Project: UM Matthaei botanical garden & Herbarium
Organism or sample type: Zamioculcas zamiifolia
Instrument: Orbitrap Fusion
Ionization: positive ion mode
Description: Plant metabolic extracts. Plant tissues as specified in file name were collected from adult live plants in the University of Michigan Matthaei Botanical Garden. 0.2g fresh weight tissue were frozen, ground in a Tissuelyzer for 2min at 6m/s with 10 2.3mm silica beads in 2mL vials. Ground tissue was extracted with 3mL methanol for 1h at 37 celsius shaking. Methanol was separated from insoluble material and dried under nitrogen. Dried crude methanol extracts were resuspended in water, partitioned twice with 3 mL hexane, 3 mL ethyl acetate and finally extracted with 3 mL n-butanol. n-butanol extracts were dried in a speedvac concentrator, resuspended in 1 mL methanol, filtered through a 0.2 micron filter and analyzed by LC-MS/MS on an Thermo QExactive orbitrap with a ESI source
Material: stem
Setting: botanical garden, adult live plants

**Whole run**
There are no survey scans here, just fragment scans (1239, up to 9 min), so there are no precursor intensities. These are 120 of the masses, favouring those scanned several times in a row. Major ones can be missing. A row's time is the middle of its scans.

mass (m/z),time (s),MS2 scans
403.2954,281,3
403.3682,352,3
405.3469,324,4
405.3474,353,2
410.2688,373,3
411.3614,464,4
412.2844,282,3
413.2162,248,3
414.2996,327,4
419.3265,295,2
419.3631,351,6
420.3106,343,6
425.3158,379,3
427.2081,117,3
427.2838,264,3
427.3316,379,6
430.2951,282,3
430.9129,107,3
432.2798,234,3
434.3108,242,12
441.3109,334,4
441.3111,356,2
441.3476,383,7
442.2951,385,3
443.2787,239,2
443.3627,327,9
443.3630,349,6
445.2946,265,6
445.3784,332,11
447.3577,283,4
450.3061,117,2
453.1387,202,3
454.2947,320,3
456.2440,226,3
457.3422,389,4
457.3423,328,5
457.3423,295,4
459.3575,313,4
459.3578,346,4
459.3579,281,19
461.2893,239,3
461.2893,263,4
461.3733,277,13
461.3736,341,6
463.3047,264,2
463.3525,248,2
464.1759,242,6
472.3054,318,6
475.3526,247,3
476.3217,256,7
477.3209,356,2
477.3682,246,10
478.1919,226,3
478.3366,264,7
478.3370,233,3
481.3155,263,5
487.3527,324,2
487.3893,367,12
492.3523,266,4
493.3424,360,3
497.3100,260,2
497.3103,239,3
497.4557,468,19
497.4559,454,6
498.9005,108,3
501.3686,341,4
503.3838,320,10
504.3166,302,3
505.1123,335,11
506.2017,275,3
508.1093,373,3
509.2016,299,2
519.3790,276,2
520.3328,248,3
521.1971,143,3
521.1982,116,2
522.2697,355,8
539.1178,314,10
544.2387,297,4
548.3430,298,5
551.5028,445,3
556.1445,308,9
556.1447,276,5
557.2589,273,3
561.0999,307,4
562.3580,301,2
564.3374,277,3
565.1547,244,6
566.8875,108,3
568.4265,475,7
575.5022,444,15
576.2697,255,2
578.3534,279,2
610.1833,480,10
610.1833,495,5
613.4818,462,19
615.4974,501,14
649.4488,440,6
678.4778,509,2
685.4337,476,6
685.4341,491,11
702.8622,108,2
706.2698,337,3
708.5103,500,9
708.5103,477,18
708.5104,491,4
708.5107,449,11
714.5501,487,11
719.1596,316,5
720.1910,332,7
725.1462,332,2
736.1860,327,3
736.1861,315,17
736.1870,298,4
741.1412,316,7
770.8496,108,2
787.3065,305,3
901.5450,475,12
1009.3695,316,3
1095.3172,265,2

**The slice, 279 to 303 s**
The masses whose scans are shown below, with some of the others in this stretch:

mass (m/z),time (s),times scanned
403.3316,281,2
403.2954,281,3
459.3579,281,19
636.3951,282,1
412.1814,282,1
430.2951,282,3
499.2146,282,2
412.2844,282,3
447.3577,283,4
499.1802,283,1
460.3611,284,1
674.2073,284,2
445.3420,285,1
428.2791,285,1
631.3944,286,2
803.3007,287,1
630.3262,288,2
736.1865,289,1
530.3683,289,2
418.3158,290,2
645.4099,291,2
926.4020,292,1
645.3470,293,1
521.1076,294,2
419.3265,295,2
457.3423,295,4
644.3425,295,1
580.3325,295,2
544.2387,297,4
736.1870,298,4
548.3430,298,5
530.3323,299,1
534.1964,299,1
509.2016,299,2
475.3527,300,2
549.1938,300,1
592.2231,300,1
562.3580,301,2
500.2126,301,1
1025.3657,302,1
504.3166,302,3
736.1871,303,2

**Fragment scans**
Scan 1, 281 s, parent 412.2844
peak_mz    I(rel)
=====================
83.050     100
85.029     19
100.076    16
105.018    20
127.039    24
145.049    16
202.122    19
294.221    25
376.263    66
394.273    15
The ion is best explained as C26H38NO3+.
Fragment ions:
  m/z 83.050 C5H7O+
  m/z 85.029 C4H5O2+
  m/z 100.076 C5H10NO+
  m/z 127.039 C6H7O3+
  m/z 202.122 C13H16NO+
  m/z 294.221 C21H28N+
  m/z 376.263 C26H34NO+ (loss of 2 H2O)
  m/z 394.273 C26H36NO2+ (loss of H2O)

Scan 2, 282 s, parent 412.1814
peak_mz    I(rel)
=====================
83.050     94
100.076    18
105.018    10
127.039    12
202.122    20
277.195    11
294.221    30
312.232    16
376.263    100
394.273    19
The ion is C16H30NO11+. This scan alone may not settle the call.

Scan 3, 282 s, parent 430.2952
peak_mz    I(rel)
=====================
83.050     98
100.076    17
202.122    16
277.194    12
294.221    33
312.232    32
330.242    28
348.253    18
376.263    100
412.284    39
The ion is C26H40NO4+. Confidence 0.99.
Fragment ions:
  m/z 83.050 C5H7O+
  m/z 100.076 C5H10NO+
  m/z 202.122 C13H16NO+
  m/z 294.221 C21H28N+
  m/z 312.232 C21H30NO+
  m/z 330.242 C21H32NO2+
  m/z 348.253 C21H34NO3+ (loss of C5H6O)
  m/z 376.263 C26H34NO+ (loss of 3 H2O)
  m/z 412.284 C26H38NO3+ (loss of H2O)

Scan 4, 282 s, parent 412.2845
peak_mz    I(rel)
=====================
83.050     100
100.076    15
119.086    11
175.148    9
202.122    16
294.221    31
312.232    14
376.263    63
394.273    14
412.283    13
The ion is C26H38NO3+. Confidence 1.00.
Fragment ions:
  m/z 83.050 C5H7O+
  m/z 100.076 C5H10NO+
  m/z 119.086 C9H11+
  m/z 175.148 C13H19+
  m/z 202.122 C13H16NO+
  m/z 294.221 C21H28N+
  m/z 312.232 C21H30NO+
  m/z 376.263 C26H34NO+ (loss of 2 H2O)
  m/z 394.273 C26H36NO2+ (loss of H2O)
  m/z 412.283 C26H38NO3+ precursor

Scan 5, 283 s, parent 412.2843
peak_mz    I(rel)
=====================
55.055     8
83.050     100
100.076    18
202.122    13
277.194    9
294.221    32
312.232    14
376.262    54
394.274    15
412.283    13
The ion is C26H38NO3+. Confidence 1.00.
Fragment ions:
  m/z 55.055 C4H7+
  m/z 83.050 C5H7O+
  m/z 100.076 C5H10NO+
  m/z 202.122 C13H16NO+
  m/z 277.194 C21H25+
  m/z 294.221 C21H28N+
  m/z 312.232 C21H30NO+
  m/z 376.262 C26H34NO+ (loss of 2 H2O)
  m/z 394.274 C26H36NO2+ (loss of H2O)
  m/z 412.283 C26H38NO3+ precursor

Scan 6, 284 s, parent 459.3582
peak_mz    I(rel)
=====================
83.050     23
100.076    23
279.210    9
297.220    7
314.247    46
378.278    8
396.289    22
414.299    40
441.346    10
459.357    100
Likely formula C28H46N2O3 ([M+H]+, ion C28H47N2O3+). Confidence 0.95. Likely class: Steroids and steroid derivatives.
Fragment ions:
  m/z 83.050 C5H7O+
  m/z 100.076 C5H10NO+
  m/z 297.220 C21H29O+
  m/z 314.247 C21H32NO+
  m/z 378.278 C26H36NO+
  m/z 396.289 C26H38NO2+
  m/z 414.299 C26H40NO3+ (loss of C2H7N)
  m/z 441.346 C28H45N2O2+ (loss of H2O)
  m/z 459.357 C28H47N2O3+ precursor
Ranked candidates for C28H46N2O3 [M+H]+:
  CC=C(C)C(=O)NC1C(O)CC2(C)C3CCC4(C)C(=CCC4C(C)N(C)C)C3CCC2C1O, p=0.11
  CC(C)=CC(=O)NC1C(O)CC2(C)C(CCC3C4CC=C(C(C)N(C)C)C4(C)CCC32)C1O, p=0.10
  something else, p=0.79

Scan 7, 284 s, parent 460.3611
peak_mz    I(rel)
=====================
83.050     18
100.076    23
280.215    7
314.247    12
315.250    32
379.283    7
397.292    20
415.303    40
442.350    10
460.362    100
Mass differences fit H2O to 442.350, C2H7N to 415.303. Fragments with one fitting formula: 100.076 C5H10NO+. Formula: undetermined. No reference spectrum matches.

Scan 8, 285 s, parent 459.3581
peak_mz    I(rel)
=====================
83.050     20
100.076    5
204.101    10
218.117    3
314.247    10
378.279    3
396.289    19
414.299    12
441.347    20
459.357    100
Likely formula C28H46N2O3 ([M+H]+, ion C28H47N2O3+). Confidence 0.97. Likely class: Steroids and steroid derivatives.
Fragment ions:
  m/z 83.050 C5H7O+
  m/z 100.076 C5H10NO+
  m/z 204.101 C12H14NO2+
  m/z 218.117 C13H16NO2+
  m/z 314.247 C21H32NO+
  m/z 378.279 C26H36NO+
  m/z 396.289 C26H38NO2+
  m/z 414.299 C26H40NO3+ (loss of C2H7N)
  m/z 441.347 C28H45N2O2+ (loss of H2O)
  m/z 459.357 C28H47N2O3+ precursor
Ranked candidates for C28H46N2O3 [M+H]+:
  CC=C(C)C(=O)NC1C(O)CC2(C)C3CCC4(C)C(=CCC4C(C)N(C)C)C3CCC2C1O, p=0.11
  CC(C)=CC(=O)NC1C(O)CC2(C)C(CCC3C4CC=C(C(C)N(C)C)C4(C)CCC32)C1O, p=0.10
  something else, p=0.79

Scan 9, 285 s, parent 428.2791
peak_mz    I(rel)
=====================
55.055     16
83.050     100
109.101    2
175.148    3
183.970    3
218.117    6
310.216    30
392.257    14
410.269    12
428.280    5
The ion is C26H38NO4+. Confidence 0.99. Likely class: Prenol lipids.
Fragment ions:
  m/z 55.055 C4H7+
  m/z 83.050 C5H7O+
  m/z 218.117 C13H16NO2+
  m/z 310.216 C21H28NO+
  m/z 392.257 C26H34NO2+ (loss of 2 H2O)
  m/z 410.269 C26H36NO3+ (loss of H2O)
  m/z 428.280 C26H38NO4+ precursor

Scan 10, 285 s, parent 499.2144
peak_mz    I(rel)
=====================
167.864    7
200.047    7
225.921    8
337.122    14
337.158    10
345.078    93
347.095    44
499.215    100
Likely formula C22H36O11 ([M+Na]+, ion C22H36NaO11+). Confidence 0.95.
Fragment ions:
  m/z 345.078 C12H18NaO10+
  m/z 347.095 C12H20NaO10+
  m/z 499.215 C22H36NaO11+ precursor
Ranked candidates for C22H36O11 [M+Na]+:
  C=CC(C)(CCC=C(C)CO)OC1OC(COC(=O)CC(C)(O)CC(=O)O)C(O)C(O)C1O (in silico), p=0.14
  something else, p=0.86

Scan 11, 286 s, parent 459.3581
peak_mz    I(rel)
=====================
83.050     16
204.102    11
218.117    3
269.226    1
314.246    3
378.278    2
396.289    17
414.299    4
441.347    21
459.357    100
Likely formula C28H46N2O3 ([M+H]+, ion C28H47N2O3+). Confidence 0.96. Likely class: Steroids and steroid derivatives.
Fragment ions:
  m/z 83.050 C5H7O+
  m/z 204.102 C12H14NO2+
  m/z 218.117 C13H16NO2+
  m/z 269.226 C20H29+
  m/z 378.278 C26H36NO+
  m/z 396.289 C26H38NO2+
  m/z 414.299 C26H40NO3+ (loss of C2H7N)
  m/z 441.347 C28H45N2O2+ (loss of H2O)
  m/z 459.357 C28H47N2O3+ precursor
Ranked candidates for C28H46N2O3 [M+H]+:
  CC=C(C)C(=O)NC1C(O)CC2(C)C3CCC4(C)C(=CCC4C(C)N(C)C)C3CCC2C1O, p=0.11
  CC(C)=CC(=O)NC1C(O)CC2(C)C(CCC3C4CC=C(C(C)N(C)C)C4(C)CCC32)C1O, p=0.10
  something else, p=0.79

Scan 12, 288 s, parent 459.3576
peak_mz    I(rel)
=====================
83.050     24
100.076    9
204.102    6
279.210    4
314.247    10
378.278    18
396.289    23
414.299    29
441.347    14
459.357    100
Likely formula C28H46N2O3 ([M+H]+, ion C28H47N2O3+). Confidence 0.97. Likely class: Steroids and steroid derivatives.
Fragment ions:
  m/z 83.050 C5H7O+
  m/z 100.076 C5H10NO+
  m/z 204.102 C12H14NO2+
  m/z 314.247 C21H32NO+
  m/z 378.278 C26H36NO+
  m/z 396.289 C26H38NO2+
  m/z 414.299 C26H40NO3+ (loss of C2H7N)
  m/z 441.347 C28H45N2O2+ (loss of H2O)
  m/z 459.357 C28H47N2O3+ precursor
Ranked candidates for C28H46N2O3 [M+H]+:
  CC=C(C)C(=O)NC1C(O)CC2(C)C3CCC4(C)C(=CCC4C(C)N(C)C)C3CCC2C1O, p=0.11
  CC(C)=CC(=O)NC1C(O)CC2(C)C(CCC3C4CC=C(C(C)N(C)C)C4(C)CCC32)C1O, p=0.10
  something else, p=0.79

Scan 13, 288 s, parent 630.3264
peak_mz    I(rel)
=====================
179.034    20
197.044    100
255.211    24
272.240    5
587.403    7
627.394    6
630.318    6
Formula candidates: C34H48NO10+ 0.59. If C34H48NO10+: fragments: 255.211 C19H27+, 197.044 C9H9O5+, 179.034 C9H7O4+. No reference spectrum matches.

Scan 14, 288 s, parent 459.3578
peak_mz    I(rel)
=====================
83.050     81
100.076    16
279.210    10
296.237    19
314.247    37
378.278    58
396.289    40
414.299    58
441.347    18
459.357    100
Likely formula C28H46N2O3 ([M+H]+, ion C28H47N2O3+). Confidence 0.96. Likely class: Steroids and steroid derivatives.
Fragment ions:
  m/z 83.050 C5H7O+
  m/z 100.076 C5H10NO+
  m/z 296.237 C21H30N+
  m/z 314.247 C21H32NO+
  m/z 378.278 C26H36NO+
  m/z 396.289 C26H38NO2+
  m/z 414.299 C26H40NO3+ (loss of C2H7N)
  m/z 441.347 C28H45N2O2+ (loss of H2O)
  m/z 459.357 C28H47N2O3+ precursor
Ranked candidates for C28H46N2O3 [M+H]+:
  CC=C(C)C(=O)NC1C(O)CC2(C)C3CCC4(C)C(=CCC4C(C)N(C)C)C3CCC2C1O, p=0.11
  CC(C)=CC(=O)NC1C(O)CC2(C)C(CCC3C4CC=C(C(C)N(C)C)C4(C)CCC32)C1O, p=0.10
  something else, p=0.79

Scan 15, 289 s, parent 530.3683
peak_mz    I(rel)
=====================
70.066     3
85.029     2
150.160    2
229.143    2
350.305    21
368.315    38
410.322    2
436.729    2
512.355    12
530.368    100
Tentative composition C28H52NO8+. Confidence 0.86. Likely class: Fatty Acyls.
Fragment ions:
  m/z 70.066 C4H8N+
  m/z 85.029 C4H5O2+
  m/z 229.143 C12H21O4+
  m/z 350.305 C22H40NO2+
  m/z 368.315 C22H42NO3+
  m/z 530.368 C28H52NO8+ precursor

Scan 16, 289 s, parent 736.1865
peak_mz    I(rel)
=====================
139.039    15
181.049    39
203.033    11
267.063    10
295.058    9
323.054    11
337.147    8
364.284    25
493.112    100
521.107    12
Likely Salvianolic acid B, O=C(C=Cc1ccc(O)c2c1C(C(=O)OC(Cc1ccc(O)c(O)c1)C(=O)O)C(c1ccc(O)c(O)c1)O2)OC(Cc1ccc(O)c(O)c1)C(=O)O (C36H30O16, [M+NH4]+). Confidence 0.81. Likely class: 2-arylbenzofuran flavonoids.
Fragment ions:
  m/z 139.039 C7H7O3+
  m/z 181.049 C9H9O4+ from *C(Cc1ccc(O)c(O)c1)C(=O)O
  m/z 203.033 C11H7O4+
  m/z 323.054 C18H11O6+
  m/z 493.112 C26H21O10+
  m/z 521.107 C27H21O11+
Ranked candidates for C36H30O16 [M+NH4]+:
  Salvianolic acid B, O=C(C=Cc1ccc(O)c2c1C(C(=O)OC(Cc1ccc(O)c(O)c1)C(=O)O)C(c1ccc(O)c(O)c1)O2)OC(Cc1ccc(O)c(O)c1)C(=O)O, p=0.81
  something else, p=0.19

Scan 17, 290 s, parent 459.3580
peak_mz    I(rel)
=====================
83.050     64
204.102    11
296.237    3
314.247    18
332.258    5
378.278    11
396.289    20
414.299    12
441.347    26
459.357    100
Likely formula C28H46N2O3 ([M+H]+, ion C28H47N2O3+). Confidence 0.97. Likely class: Steroids and steroid derivatives.
Fragment ions:
  m/z 83.050 C5H7O+
  m/z 204.102 C12H14NO2+
  m/z 296.237 C21H30N+
  m/z 314.247 C21H32NO+
  m/z 332.258 C21H34NO2+
  m/z 378.278 C26H36NO+
  m/z 396.289 C26H38NO2+
  m/z 414.299 C26H40NO3+ (loss of C2H7N)
  m/z 441.347 C28H45N2O2+ (loss of H2O)
  m/z 459.357 C28H47N2O3+ precursor
Ranked candidates for C28H46N2O3 [M+H]+:
  CC=C(C)C(=O)NC1C(O)CC2(C)C3CCC4(C)C(=CCC4C(C)N(C)C)C3CCC2C1O, p=0.11
  CC(C)=CC(=O)NC1C(O)CC2(C)C(CCC3C4CC=C(C(C)N(C)C)C4(C)CCC32)C1O, p=0.10
  something else, p=0.79

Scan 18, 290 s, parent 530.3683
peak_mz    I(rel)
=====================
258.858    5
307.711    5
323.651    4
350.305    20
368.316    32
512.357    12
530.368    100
Tentative composition C28H52NO8+. Confidence 0.86. Likely class: Fatty Acyls.
Fragment ions:
  m/z 350.305 C22H40NO2+
  m/z 368.316 C22H42NO3+
  m/z 512.357 C28H50NO7+ (loss of H2O)
  m/z 530.368 C28H52NO8+ precursor

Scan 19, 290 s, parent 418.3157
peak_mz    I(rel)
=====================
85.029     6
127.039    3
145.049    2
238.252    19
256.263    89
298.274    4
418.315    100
The ion is C22H44NO6+. Confidence 0.97.
Fragment ions:
  m/z 85.029 C4H5O2+
  m/z 238.252 C16H32N+
  m/z 256.263 C16H34NO+
  m/z 298.274 C18H36NO2+
  m/z 418.315 C22H44NO6+ precursor

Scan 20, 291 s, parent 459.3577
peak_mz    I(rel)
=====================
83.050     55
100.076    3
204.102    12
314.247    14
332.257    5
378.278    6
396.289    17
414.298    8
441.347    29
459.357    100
Likely formula C28H46N2O3 ([M+H]+, ion C28H47N2O3+). Confidence 0.96. Likely class: Steroids and steroid derivatives.
Fragment ions:
  m/z 83.050 C5H7O+
  m/z 100.076 C5H10NO+
  m/z 204.102 C12H14NO2+
  m/z 314.247 C21H32NO+
  m/z 378.278 C26H36NO+
  m/z 396.289 C26H38NO2+
  m/z 441.347 C28H45N2O2+ (loss of H2O)
  m/z 459.357 C28H47N2O3+ precursor
Ranked candidates for C28H46N2O3 [M+H]+:
  CC=C(C)C(=O)NC1C(O)CC2(C)C3CCC4(C)C(=CCC4C(C)N(C)C)C3CCC2C1O, p=0.11
  CC(C)=CC(=O)NC1C(O)CC2(C)C(CCC3C4CC=C(C(C)N(C)C)C4(C)CCC32)C1O, p=0.10
  something else, p=0.79

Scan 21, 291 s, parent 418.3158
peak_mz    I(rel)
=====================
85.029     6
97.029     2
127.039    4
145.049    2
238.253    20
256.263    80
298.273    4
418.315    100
The ion is C22H44NO6+. Confidence 0.97.
Fragment ions:
  m/z 85.029 C4H5O2+
  m/z 127.039 C6H7O3+
  m/z 238.253 C16H32N+
  m/z 256.263 C16H34NO+
  m/z 418.315 C22H44NO6+ precursor

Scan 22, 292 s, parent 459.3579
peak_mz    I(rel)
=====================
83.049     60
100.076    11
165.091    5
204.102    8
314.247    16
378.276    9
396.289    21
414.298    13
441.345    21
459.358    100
Likely formula C28H46N2O3 ([M+H]+, ion C28H47N2O3+). Confidence 0.94. Likely class: Steroids and steroid derivatives.
Fragment ions:
  m/z 83.049 C5H7O+
  m/z 100.076 C5H10NO+
  m/z 165.091 C10H13O2+
  m/z 204.102 C12H14NO2+
  m/z 314.247 C21H32NO+
  m/z 396.289 C26H38NO2+
  m/z 459.358 C28H47N2O3+ precursor
Ranked candidates for C28H46N2O3 [M+H]+:
  CC=C(C)C(=O)NC1C(O)CC2(C)C3CCC4(C)C(=CCC4C(C)N(C)C)C3CCC2C1O, p=0.11
  CC(C)=CC(=O)NC1C(O)CC2(C)C(CCC3C4CC=C(C(C)N(C)C)C4(C)CCC32)C1O, p=0.10
  something else, p=0.79

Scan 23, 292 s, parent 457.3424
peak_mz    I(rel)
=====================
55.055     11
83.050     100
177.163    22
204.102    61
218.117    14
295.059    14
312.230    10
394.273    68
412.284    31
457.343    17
Likely formula C28H44N2O3 ([M+H]+, ion C28H45N2O3+). Confidence 0.94. Likely class: Steroids and steroid derivatives.
Fragment ions:
  m/z 55.055 C4H7+
  m/z 83.050 C5H7O+
  m/z 177.163 C13H21+
  m/z 204.102 C12H14NO2+
  m/z 218.117 C13H16NO2+
  m/z 394.273 C26H36NO2+
  m/z 412.284 C26H38NO3+ (loss of C2H7N)
  m/z 457.343 C28H45N2O3+ precursor
Ranked candidates for C28H44N2O3 [M+H]+:
  CC(C)=CC(=O)NC1=CCC2(C)C(CC(O)C3C2CCC2(C)C3CCC2C(C)N(C)C)C1=O, p=0.16
  something else, p=0.84

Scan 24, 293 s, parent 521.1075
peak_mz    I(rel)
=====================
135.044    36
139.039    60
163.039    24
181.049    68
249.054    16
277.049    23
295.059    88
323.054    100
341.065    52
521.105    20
Likely formula C27H20O11 ([M+H]+, ion C27H21O11+). Confidence 0.96.
Fragment ions:
  m/z 135.044 C8H7O2+
  m/z 139.039 C7H7O3+
  m/z 163.039 C9H7O3+
  m/z 181.049 C9H9O4+
  m/z 249.054 C16H9O3+
  m/z 277.049 C17H9O4+
  m/z 295.059 C17H11O5+
  m/z 323.054 C18H11O6+
  m/z 341.065 C18H13O7+
  m/z 521.105 C27H21O11+ precursor
Ranked candidates for C27H22O12 [M+H-H2O]+:
  Lithospermic acid, O=C(C=Cc1ccc(O)c2c1C(C(=O)O)C(c1ccc(O)c(O)c1)O2)OC(Cc1ccc(O)c(O)c1)C(=O)O, p=0.09
  O=C(O)C=Cc1ccc(O)c2c1C(C(=O)OC(Cc1ccc(O)c(O)c1)C(=O)O)C(c1ccc(O)c(O)c1)O2, p=0.08
  something else, p=0.83

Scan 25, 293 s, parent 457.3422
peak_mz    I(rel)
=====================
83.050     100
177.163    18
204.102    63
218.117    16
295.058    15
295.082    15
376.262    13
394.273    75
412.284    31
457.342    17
Likely formula C28H44N2O3 ([M+H]+, ion C28H45N2O3+). Confidence 0.93. Likely class: Steroids and steroid derivatives.
Fragment ions:
  m/z 83.050 C5H7O+
  m/z 177.163 C13H21+
  m/z 204.102 C12H14NO2+
  m/z 218.117 C13H16NO2+
  m/z 394.273 C26H36NO2+
  m/z 412.284 C26H38NO3+ (loss of C2H7N)
  m/z 457.342 C28H45N2O3+ precursor
Ranked candidates for C28H44N2O3 [M+H]+:
  CC(C)=CC(=O)NC1=CCC2(C)C(CC(O)C3C2CCC2(C)C3CCC2C(C)N(C)C)C1=O, p=0.16
  something else, p=0.84

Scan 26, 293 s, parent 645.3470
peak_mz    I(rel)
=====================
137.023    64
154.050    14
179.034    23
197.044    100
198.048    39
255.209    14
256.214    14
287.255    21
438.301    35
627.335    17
Tentative composition C32H53O13+. Another ion of the same compound would help confirm this. Confidence 0.72.
Fragment ions:
  m/z 137.023 C7H5O3+
  m/z 179.034 C9H7O4+
  m/z 197.044 C9H9O5+
  m/z 627.335 C32H51O12+ (loss of H2O)

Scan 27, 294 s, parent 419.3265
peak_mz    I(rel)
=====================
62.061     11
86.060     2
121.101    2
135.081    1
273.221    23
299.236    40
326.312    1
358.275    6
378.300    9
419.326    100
Tentative composition C25H43N2O3+. Confidence 0.73. Likely class: Steroids and steroid derivatives.
Fragment ions:
  m/z 62.061 C2H8NO+
  m/z 86.060 C4H8NO+
  m/z 121.101 C9H13+
  m/z 273.221 C19H29O+
  m/z 299.236 C21H31O+
  m/z 378.300 C23H40NO3+ (loss of C2H3N)
  m/z 419.326 C25H43N2O3+ precursor
Ranked candidates for C25H42N2O3 [M+H]+:
  CC(C=NOCCN)=CC1CCC2(O)C3CCC4CC(O)CCC4(C)C3CCC12C, p=0.24
  something else, p=0.76

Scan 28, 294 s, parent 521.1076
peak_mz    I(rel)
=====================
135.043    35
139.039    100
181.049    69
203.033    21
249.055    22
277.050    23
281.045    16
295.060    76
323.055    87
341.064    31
Likely formula C27H20O11 ([M+H]+, ion C27H21O11+). Confidence 0.96.
Fragment ions:
  m/z 135.043 C8H7O2+
  m/z 139.039 C7H7O3+
  m/z 181.049 C9H9O4+
  m/z 203.033 C11H7O4+
  m/z 249.055 C16H9O3+
  m/z 277.050 C17H9O4+
  m/z 281.045 C16H9O5+
  m/z 295.060 C17H11O5+
  m/z 323.055 C18H11O6+
Ranked candidates for C27H22O12 [M+H-H2O]+:
  Lithospermic acid, O=C(C=Cc1ccc(O)c2c1C(C(=O)O)C(c1ccc(O)c(O)c1)O2)OC(Cc1ccc(O)c(O)c1)C(=O)O, p=0.09
  O=C(O)C=Cc1ccc(O)c2c1C(C(=O)OC(Cc1ccc(O)c(O)c1)C(=O)O)C(c1ccc(O)c(O)c1)O2, p=0.08
  something else, p=0.83

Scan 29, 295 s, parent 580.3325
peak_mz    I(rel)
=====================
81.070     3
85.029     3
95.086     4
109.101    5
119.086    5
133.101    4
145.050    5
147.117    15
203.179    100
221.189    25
Level 3: related to the [M+NH4]+ ion of Lyciumoside I, C=CC(C)(CCC=C(C)CCC=C(C)CCC=C(C)COC1OC(CO)C(O)C(O)C1O)OC1OC(CO)C(O)C(O)C1O, with -C5H8 (-68.0626 Da). Likely C27H46O12, observed as [M+NH4]+. The formula is firmer than the structure.
Fragment ions:
  m/z 81.070 C6H9+
  m/z 95.086 C7H11+
  m/z 109.101 C8H13+
  m/z 119.086 C9H11+
  m/z 133.101 C10H13+
  m/z 145.050 C6H9O4+
  m/z 147.117 C11H15+
  m/z 203.179 C15H23+
  m/z 221.189 C15H25O+

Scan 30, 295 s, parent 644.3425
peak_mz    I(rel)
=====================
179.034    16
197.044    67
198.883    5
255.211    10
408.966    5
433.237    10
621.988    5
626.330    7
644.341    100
Tentative composition C35H50NO10+. Confidence 0.58.
Fragment ions:
  m/z 179.034 C9H7O4+
  m/z 197.044 C9H9O5+
  m/z 255.211 C19H27+
  m/z 433.237 C28H33O4+
  m/z 644.341 C35H50NO10+ precursor

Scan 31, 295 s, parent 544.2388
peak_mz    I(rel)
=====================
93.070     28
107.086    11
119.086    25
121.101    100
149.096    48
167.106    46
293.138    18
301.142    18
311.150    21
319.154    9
Likely formula C25H34O12 ([M+NH4]+, ion C25H38NO12+). Confidence 0.98.
Fragment ions:
  m/z 93.070 C7H9+
  m/z 107.086 C8H11+
  m/z 119.086 C9H11+
  m/z 121.101 C9H13+
  m/z 149.096 C10H13O+
  m/z 167.106 C10H15O2+
  m/z 293.138 C16H21O5+
  m/z 301.142 C18H21O4+
  m/z 311.150 C16H23O6+
  m/z 319.154 C18H23O5+

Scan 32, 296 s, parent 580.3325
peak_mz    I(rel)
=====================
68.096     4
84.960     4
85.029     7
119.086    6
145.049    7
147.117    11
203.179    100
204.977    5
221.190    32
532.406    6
Likely formula C27H46O12 ([M+NH4]+, ion C27H50NO12+). Confidence 0.74.
Fragment ions:
  m/z 85.029 C4H5O2+
  m/z 119.086 C9H11+
  m/z 145.049 C6H9O4+
  m/z 147.117 C11H15+
  m/z 203.179 C15H23+
  m/z 221.190 C15H25O+
Ranked candidates for C27H46O12 [M+NH4]+:
  Atractyloside D, C=C1CC(OC2OC(CO)C(O)C(O)C2O)CC2(C)CCC(C(C)(C)OC3OC(CO)C(O)C(O)C3O)CC12, p=0.20
  something else, p=0.80

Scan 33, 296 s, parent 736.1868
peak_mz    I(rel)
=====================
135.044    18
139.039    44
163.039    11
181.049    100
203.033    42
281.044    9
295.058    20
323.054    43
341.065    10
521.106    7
Level 3: C36H30O16 | [M+NH4]+ | Salvianolic acid B or isomer | O=C(C=Cc1ccc(O)c2c1C(C(=O)OC(Cc1ccc(O)c(O)c1)C(=O)O)C(c1ccc(O)c(O)c1)O2)OC(Cc1ccc(O)c(O)c1)C(=O)O. Class: Phenylpropanoids and polyketides > 2-arylbenzofuran flavonoids.
Fragment ions:
  m/z 135.044 C8H7O2+
  m/z 139.039 C7H7O3+
  m/z 163.039 C9H7O3+
  m/z 181.049 C9H9O4+
  m/z 281.044 C16H9O5+
  m/z 323.054 C18H11O6+
  m/z 341.065 C18H13O7+

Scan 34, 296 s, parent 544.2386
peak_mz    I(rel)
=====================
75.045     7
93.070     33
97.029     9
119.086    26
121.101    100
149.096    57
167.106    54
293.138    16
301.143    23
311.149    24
Likely formula C25H34O12 ([M+NH4]+, ion C25H38NO12+). Confidence 0.98.
Fragment ions:
  m/z 75.045 C3H7O2+
  m/z 93.070 C7H9+
  m/z 97.029 C5H5O2+
  m/z 119.086 C9H11+
  m/z 121.101 C9H13+
  m/z 149.096 C10H13O+
  m/z 167.106 C10H15O2+
  m/z 293.138 C16H21O5+
  m/z 301.143 C18H21O4+
  m/z 311.149 C16H23O6+

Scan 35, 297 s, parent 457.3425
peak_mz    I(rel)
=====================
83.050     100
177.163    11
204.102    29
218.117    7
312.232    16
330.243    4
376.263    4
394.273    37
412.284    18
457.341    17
Likely formula C28H44N2O3 ([M+H]+, ion C28H45N2O3+). Confidence 0.96. Likely class: Steroids and steroid derivatives.
Fragment ions:
  m/z 83.050 C5H7O+
  m/z 177.163 C13H21+
  m/z 204.102 C12H14NO2+
  m/z 218.117 C13H16NO2+
  m/z 312.232 C21H30NO+
  m/z 376.263 C26H34NO+
  m/z 394.273 C26H36NO2+
  m/z 412.284 C26H38NO3+ (loss of C2H7N)
  m/z 457.341 C28H45N2O3+ precursor
Ranked candidates for C28H44N2O3 [M+H]+:
  CC(C)=CC(=O)NC1=CCC2(C)C(CC(O)C3C2CCC2(C)C3CCC2C(C)N(C)C)C1=O, p=0.17
  something else, p=0.83

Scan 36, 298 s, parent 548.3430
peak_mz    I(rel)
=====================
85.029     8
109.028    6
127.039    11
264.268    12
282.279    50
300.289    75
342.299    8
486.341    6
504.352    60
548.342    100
Formula candidates: C27H50NO10+ 0.89. The first would be C27H49NO10 as [M+H]+. If C27H50NO10+: fragment formulas: 504.352 C26H50NO8+, 300.289 C18H38NO2+, 282.279 C18H36NO+, 264.268 C18H34N+, 127.039 C6H7O3+, 109.028 C6H5O2+, 85.029 C4H5O2+. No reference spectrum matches.

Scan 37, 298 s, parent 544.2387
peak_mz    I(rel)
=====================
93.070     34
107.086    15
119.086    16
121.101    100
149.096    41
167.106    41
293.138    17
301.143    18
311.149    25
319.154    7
Likely formula C25H34O12 ([M+NH4]+, ion C25H38NO12+). Confidence 0.98.
Fragment ions:
  m/z 93.070 C7H9+
  m/z 107.086 C8H11+
  m/z 119.086 C9H11+
  m/z 121.101 C9H13+
  m/z 149.096 C10H13O+
  m/z 167.106 C10H15O2+
  m/z 293.138 C16H21O5+
  m/z 301.143 C18H21O4+
  m/z 311.149 C16H23O6+
  m/z 319.154 C18H23O5+

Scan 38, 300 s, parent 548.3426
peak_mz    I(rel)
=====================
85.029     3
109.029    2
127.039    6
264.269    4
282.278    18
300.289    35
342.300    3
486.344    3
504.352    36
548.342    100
Tentative composition C27H50NO10+. Another ion of the same compound would help confirm this. Confidence 0.63.
Fragment ions:
  m/z 85.029 C4H5O2+
  m/z 109.029 C6H5O2+
  m/z 127.039 C6H7O3+
  m/z 264.269 C18H34N+
  m/z 300.289 C18H38NO2+
  m/z 342.300 C20H40NO3+
  m/z 504.352 C26H50NO8+ (loss of CO2)
  m/z 548.342 C27H50NO10+ precursor

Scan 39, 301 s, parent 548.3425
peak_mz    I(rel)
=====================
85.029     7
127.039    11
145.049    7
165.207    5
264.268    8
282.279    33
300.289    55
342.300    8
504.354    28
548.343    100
Tentative composition C27H50NO10+. Another ion of the same compound would help confirm this. Confidence 0.61.
Fragment ions:
  m/z 85.029 C4H5O2+
  m/z 127.039 C6H7O3+
  m/z 145.049 C6H9O4+
  m/z 264.268 C18H34N+
  m/z 282.279 C18H36NO+
  m/z 300.289 C18H38NO2+
  m/z 342.300 C20H40NO3+
  m/z 504.354 C26H50NO8+ (loss of CO2)
  m/z 548.343 C27H50NO10+ precursor

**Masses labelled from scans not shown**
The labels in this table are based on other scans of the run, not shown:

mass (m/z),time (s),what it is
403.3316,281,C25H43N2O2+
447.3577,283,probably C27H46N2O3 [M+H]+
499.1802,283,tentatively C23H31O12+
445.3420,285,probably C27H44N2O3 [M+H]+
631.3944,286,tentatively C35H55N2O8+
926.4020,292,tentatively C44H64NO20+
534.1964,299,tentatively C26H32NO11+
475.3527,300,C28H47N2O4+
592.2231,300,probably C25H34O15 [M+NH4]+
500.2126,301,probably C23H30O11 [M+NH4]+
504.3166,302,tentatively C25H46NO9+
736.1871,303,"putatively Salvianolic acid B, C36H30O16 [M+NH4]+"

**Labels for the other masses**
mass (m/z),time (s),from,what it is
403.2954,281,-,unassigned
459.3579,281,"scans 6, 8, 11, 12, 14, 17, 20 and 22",probably C28H46N2O3 [M+H]+
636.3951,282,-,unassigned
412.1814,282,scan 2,probably C16H30NO11+
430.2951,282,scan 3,C26H40NO4+
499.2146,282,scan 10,probably C22H36O11 [M+Na]+
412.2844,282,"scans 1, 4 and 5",C26H38NO3+
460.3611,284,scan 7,unassigned
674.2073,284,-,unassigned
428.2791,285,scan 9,C26H38NO4+
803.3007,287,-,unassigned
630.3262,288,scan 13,unassigned
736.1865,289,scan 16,"likely Salvianolic acid B, C36H30O16 [M+NH4]+"
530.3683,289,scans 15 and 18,tentatively C28H52NO8+
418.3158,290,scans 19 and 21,C22H44NO6+
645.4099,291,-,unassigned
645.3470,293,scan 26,tentatively C32H53O13+
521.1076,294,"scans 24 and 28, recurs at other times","probably C27H20O11 [M+H]+ (perhaps background, or a peak's tail)"
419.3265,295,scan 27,tentatively C25H43N2O3+
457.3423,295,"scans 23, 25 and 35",probably C28H44N2O3 [M+H]+
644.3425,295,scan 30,tentatively C35H50NO10+
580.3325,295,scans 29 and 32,probably C27H46O12 [M+NH4]+
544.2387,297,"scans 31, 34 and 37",probably C25H34O12 [M+NH4]+
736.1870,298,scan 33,"tentatively Salvianolic acid B or an isomer, C36H30O16 [M+NH4]+"
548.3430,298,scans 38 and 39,tentatively C27H50NO10+
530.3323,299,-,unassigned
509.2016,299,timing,probably [M+H-H2O]+ of the molecule that gives 544.2387 (C25H34O12)
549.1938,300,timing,probably [M+Na]+ of the molecule that gives 544.2387 (C25H34O12)
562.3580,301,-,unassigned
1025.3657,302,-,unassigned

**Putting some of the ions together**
- At 297 s, 3 masses probably come from one molecule, C25H34O12: 544.2387 [M+NH4]+, 549.1938 [M+Na]+ and 509.2016 [M+H-H2O]+.